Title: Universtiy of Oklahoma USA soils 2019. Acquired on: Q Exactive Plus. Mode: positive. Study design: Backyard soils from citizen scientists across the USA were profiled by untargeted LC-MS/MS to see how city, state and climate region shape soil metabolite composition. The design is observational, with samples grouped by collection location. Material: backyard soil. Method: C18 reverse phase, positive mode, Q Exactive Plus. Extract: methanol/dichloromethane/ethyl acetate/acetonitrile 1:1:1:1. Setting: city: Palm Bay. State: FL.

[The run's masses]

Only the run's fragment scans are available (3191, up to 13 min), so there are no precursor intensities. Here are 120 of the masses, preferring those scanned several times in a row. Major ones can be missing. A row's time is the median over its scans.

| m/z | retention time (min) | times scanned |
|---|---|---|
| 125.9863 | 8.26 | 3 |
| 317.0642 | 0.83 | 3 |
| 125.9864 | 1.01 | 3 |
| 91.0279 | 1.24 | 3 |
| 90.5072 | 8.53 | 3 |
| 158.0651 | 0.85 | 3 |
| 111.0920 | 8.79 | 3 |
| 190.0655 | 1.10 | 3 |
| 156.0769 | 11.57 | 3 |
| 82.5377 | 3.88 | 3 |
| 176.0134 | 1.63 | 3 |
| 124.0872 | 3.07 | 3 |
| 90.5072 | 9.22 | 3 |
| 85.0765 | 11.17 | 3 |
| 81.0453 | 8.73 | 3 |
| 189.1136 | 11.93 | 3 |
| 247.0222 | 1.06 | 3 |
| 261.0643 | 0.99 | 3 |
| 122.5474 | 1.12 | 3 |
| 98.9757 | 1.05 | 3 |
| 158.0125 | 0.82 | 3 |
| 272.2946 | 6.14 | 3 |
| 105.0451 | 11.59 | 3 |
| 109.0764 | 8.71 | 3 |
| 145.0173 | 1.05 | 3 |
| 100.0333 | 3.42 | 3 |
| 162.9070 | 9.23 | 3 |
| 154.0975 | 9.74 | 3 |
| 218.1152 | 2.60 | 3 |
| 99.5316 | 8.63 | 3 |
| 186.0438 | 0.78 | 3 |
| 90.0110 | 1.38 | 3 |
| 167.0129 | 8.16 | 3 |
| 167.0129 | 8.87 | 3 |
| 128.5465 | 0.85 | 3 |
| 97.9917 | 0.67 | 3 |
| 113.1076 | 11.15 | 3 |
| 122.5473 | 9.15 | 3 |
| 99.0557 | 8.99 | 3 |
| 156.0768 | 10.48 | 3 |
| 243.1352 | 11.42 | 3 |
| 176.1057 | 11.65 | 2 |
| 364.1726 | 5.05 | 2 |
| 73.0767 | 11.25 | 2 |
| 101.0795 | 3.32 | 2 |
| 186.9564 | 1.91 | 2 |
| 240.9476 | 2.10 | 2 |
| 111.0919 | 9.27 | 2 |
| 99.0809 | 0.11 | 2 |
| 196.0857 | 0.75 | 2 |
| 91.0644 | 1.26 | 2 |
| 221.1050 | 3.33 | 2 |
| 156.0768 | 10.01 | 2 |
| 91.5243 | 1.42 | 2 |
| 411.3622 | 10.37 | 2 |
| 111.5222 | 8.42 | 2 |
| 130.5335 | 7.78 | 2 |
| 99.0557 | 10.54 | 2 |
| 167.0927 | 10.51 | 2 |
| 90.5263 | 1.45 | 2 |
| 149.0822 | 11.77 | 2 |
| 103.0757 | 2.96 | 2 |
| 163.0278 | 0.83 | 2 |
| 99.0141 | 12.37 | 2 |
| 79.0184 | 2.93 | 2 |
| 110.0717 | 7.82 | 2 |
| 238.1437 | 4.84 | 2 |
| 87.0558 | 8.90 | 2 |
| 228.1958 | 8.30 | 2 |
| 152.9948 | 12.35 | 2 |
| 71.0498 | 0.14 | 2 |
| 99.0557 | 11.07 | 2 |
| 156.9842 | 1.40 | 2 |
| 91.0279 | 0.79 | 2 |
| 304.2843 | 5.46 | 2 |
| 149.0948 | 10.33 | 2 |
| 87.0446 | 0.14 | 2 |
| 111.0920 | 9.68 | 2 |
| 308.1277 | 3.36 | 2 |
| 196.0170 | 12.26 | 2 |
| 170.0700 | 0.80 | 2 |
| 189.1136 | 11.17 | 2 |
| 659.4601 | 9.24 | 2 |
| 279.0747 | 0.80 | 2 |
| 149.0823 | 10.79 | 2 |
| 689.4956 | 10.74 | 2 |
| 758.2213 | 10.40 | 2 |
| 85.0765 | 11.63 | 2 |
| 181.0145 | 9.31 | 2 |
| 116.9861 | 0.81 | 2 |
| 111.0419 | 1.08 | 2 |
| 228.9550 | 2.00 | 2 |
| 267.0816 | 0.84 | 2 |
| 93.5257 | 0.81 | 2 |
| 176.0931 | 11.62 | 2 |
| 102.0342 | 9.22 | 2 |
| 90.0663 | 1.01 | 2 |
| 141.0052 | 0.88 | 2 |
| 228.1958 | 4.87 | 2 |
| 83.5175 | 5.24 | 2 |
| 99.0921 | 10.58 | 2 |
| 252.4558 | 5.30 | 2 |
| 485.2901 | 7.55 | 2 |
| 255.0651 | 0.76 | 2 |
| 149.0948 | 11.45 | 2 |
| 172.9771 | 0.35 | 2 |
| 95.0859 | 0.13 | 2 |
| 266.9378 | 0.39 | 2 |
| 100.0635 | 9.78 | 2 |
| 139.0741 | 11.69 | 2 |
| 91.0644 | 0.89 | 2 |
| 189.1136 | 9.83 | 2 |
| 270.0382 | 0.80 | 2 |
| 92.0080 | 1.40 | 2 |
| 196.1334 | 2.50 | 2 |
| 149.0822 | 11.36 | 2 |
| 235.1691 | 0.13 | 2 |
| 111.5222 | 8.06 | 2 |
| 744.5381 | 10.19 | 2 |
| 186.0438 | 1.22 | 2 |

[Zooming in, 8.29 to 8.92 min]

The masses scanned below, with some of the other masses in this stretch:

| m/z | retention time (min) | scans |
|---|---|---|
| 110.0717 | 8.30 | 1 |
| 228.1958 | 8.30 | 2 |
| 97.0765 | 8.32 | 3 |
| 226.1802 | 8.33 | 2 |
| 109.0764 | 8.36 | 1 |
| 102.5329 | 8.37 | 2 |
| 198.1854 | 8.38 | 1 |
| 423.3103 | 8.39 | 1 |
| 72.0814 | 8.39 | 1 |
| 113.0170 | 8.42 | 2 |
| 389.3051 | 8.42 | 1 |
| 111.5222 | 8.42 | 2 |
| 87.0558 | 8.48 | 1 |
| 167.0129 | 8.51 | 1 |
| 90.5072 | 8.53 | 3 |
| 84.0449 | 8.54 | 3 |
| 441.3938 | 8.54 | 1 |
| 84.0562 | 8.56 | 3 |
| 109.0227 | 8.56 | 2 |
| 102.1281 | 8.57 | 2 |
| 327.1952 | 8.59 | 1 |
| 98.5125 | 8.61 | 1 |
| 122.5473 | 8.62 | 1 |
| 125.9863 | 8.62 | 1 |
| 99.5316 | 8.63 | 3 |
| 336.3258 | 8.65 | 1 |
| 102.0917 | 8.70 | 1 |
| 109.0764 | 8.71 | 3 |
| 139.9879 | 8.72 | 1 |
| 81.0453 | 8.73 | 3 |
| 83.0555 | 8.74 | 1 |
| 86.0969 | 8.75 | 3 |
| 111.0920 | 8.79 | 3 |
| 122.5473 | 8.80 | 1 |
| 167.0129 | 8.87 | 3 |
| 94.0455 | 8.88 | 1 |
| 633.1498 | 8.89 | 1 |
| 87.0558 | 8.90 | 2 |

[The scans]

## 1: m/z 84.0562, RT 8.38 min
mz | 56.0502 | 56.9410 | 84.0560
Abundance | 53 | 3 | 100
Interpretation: Ion formula probably C3H6N3+. This scan alone may not settle the call.

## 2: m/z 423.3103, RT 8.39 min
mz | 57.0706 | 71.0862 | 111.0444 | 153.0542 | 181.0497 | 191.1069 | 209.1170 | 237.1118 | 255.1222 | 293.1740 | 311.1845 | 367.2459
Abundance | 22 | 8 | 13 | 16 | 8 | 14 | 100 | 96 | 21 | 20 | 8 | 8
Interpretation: Likely formula C25H42O5 ([M+H]+, ion C25H43O5+).
Fragment ions: m/z 57.0706 C4H9+; m/z 71.0862 C5H11+; m/z 111.0444 C6H7O2+; m/z 153.0542 C8H9O3+; m/z 181.0497 C9H9O4+; m/z 191.1069 C12H15O2+; m/z 209.1170 C12H17O3+; m/z 237.1118 C13H17O4+ loss of C12H26O; m/z 255.1222 C13H19O5+ loss of C12H24; m/z 293.1740 C17H25O4+ loss of C8H18O; m/z 311.1845 C17H27O5+ loss of C8H16

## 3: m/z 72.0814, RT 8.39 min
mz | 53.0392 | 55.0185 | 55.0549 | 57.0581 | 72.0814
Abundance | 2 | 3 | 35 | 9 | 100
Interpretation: Ion formula probably C4H10N+.
Fragment ions: m/z 55.0549 C4H7+ loss of NH3; m/z 72.0814 C4H10N+ (precursor)

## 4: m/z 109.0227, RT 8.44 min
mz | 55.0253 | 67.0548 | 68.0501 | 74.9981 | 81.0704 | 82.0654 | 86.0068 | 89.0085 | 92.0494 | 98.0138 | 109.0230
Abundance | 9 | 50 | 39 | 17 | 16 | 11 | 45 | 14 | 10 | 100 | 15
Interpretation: Not annotated.

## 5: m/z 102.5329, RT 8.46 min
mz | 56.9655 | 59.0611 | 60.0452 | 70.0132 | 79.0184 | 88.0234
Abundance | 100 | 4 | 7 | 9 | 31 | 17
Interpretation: Not annotated.

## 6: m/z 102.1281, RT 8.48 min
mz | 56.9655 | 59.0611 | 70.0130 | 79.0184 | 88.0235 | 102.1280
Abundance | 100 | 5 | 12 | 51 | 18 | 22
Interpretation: Ion formula probably C6H16N+. This spectrum alone may not be enough to confirm it. Some main peaks are unassigned, so the spectrum may be mixed.

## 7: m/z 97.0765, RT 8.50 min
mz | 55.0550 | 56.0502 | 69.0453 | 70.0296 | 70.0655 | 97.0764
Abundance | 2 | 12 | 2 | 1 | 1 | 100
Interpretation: Ion formula probably C5H9N2+.
Fragment ions: m/z 55.0550 C4H7+ loss of CH2N2; m/z 56.0502 C3H6N+ loss of C2H3N; m/z 69.0453 C3H5N2+ loss of C2H4; m/z 70.0655 C4H8N+ loss of HCN; m/z 97.0764 C5H9N2+ (precursor)

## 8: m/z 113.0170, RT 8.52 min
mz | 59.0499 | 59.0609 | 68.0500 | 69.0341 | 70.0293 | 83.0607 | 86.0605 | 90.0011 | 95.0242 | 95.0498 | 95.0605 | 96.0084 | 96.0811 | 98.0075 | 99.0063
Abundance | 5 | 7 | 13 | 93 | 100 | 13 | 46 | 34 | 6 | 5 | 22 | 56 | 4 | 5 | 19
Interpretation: Unknown.

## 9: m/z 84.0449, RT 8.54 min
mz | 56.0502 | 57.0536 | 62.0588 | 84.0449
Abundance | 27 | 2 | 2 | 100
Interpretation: Ion formula C4H6NO+; adduct and structure open. This scan alone may not settle the call.
Fragment ions: m/z 56.0502 C3H6N+ loss of CO; m/z 84.0449 C4H6NO+ (precursor)

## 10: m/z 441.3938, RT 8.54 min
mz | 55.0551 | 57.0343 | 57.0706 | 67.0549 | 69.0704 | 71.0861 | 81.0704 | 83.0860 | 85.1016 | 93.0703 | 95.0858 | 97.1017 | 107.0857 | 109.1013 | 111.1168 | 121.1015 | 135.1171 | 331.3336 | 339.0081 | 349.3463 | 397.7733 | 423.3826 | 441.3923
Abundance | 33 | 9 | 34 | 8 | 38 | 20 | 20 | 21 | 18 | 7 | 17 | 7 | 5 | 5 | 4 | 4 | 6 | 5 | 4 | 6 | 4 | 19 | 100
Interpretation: Tentatively the lipid MG 24:1 (C27H52O4, [M+H]+).
Fragment ions: m/z 55.0551 C4H7+; m/z 57.0343 C3H5O+; m/z 57.0706 C4H9+; m/z 67.0549 C5H7+; m/z 69.0704 C5H9+; m/z 71.0861 C5H11+; m/z 81.0704 C6H9+; m/z 83.0860 C6H11+; m/z 85.1016 C6H13+; m/z 93.0703 C7H9+; m/z 95.0858 C7H11+; m/z 97.1017 C7H13+; m/z 107.0857 C8H11+; m/z 109.1013 C8H13+; m/z 111.1168 C8H15+; m/z 121.1015 C9H13+; m/z 135.1171 C10H15+; m/z 349.3463 C24H45O+ loss of C3H8O3; m/z 423.3826 C27H51O3+ loss of H2O; m/z 441.3923 C27H53O4+ (precursor)

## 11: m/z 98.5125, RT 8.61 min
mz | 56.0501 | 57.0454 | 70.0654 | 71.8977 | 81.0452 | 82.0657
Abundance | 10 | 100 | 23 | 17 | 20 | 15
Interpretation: Unassigned.

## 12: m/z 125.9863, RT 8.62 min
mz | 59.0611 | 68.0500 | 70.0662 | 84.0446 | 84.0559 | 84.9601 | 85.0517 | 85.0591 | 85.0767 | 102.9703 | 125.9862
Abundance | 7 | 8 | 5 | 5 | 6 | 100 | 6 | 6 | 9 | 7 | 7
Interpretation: Likely inorganic or metal-containing ion. This scan alone may not settle the call.

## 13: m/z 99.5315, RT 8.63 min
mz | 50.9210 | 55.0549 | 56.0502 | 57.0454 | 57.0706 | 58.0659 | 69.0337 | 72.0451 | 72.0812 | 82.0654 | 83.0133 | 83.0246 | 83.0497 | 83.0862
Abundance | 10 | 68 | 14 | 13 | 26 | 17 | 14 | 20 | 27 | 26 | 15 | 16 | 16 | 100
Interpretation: Unknown.

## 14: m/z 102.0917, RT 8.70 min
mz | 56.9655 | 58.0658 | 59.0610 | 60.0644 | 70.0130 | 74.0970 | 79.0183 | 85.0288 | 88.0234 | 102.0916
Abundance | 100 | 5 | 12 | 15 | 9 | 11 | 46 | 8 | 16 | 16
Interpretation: Ion formula probably C5H12NO+. Possibly formed in the source. Some main peaks are unassigned, so the spectrum may be mixed.

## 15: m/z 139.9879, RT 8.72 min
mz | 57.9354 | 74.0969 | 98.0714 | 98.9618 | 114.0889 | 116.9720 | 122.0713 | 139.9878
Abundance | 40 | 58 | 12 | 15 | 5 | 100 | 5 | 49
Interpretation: Likely inorganic or metal-containing ion. This scan alone may not settle the call.

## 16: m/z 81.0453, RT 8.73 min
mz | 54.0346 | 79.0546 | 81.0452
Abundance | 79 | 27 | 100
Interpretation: Likely formula C4H4N2 ([M+H]+, ion C4H5N2+).
Chance of each structure for C4H4N2 [M+H]+: Pyrazine, c1cnccn1 0.22; Pyrimidine, c1cncnc1 0.16; Pyridazine, c1ccnnc1 0.05; none of these 0.57
Fragment ions: m/z 54.0346 C3H4N+ loss of HCN; m/z 81.0452 C4H5N2+ (precursor)

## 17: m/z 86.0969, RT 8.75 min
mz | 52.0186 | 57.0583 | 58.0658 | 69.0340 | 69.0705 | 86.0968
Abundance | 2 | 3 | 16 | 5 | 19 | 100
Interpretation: Likely formula C5H11N ([M+H]+, ion C5H12N+).
Chance of each structure for C5H11N [M+H]+: Piperidine, C1CCNCC1 0.40; 3-methylbutan-1-imine, CC(C)CC=N 0.10; 2-methylbutan-1-imine, CCC(C)C=N 0.04; none of these 0.46
Fragment ions: m/z 58.0658 C3H8N+ loss of C2H4; m/z 69.0705 C5H9+ loss of NH3; m/z 86.0968 C5H12N+ (precursor)

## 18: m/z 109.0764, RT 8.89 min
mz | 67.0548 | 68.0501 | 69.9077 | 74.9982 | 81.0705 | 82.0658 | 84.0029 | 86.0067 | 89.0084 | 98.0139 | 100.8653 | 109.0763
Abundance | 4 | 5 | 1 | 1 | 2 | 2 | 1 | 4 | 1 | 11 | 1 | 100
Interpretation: Ion formula C6H9N2+; adduct and structure open.

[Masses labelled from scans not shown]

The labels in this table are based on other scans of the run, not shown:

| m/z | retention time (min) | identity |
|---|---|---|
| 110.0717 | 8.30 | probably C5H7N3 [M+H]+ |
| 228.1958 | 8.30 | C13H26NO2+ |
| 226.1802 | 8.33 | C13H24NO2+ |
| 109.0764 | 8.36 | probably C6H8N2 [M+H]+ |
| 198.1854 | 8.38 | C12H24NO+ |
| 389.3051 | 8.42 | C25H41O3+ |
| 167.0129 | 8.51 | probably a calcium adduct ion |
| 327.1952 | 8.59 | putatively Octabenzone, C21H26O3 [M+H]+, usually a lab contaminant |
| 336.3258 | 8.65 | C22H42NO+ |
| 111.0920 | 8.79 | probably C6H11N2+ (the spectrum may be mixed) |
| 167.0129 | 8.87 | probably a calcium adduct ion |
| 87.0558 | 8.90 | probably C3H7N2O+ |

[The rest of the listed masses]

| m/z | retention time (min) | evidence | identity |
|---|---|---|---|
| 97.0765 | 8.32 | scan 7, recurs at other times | tentatively C5H9N2+ (perhaps background, or a peak's tail) |
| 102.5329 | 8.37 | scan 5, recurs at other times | not assigned (perhaps background, or a peak's tail) |
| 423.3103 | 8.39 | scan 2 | probably C25H42O5 [M+H]+ |
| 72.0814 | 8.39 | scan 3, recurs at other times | tentatively C4H10N+ (perhaps background, or a peak's tail) |
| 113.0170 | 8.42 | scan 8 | not assigned |
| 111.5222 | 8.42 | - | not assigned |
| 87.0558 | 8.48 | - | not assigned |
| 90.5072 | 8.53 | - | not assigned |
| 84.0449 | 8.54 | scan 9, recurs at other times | probably C4H6NO+ (perhaps background, or a peak's tail) |
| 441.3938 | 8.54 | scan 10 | tentatively MG 24:1, C27H52O4 [M+H]+ |
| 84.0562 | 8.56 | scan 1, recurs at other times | tentatively C3H6N3+ (perhaps background, or a peak's tail) |
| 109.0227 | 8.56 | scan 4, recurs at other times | not assigned (perhaps background, or a peak's tail) |
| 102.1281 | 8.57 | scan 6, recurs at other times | tentatively C6H16N+ (the spectrum may be mixed) (perhaps background, or a peak's tail) |
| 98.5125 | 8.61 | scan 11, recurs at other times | not assigned (perhaps background, or a peak's tail) |
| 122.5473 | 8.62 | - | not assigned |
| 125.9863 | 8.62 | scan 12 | probably an inorganic or metal-containing ion |
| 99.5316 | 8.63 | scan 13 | not assigned |
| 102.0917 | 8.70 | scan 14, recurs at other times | tentatively C5H12NO+ (the spectrum may be mixed) (perhaps background, or a peak's tail) |
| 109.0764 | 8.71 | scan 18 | probably C6H9N2+ |
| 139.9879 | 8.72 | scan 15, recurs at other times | probably an inorganic or metal-containing ion (perhaps background, or a peak's tail) |
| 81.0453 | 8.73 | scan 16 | probably C4H4N2 [M+H]+ |
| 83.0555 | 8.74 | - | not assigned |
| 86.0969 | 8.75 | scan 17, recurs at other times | probably C5H11N [M+H]+ (perhaps background, or a peak's tail) |
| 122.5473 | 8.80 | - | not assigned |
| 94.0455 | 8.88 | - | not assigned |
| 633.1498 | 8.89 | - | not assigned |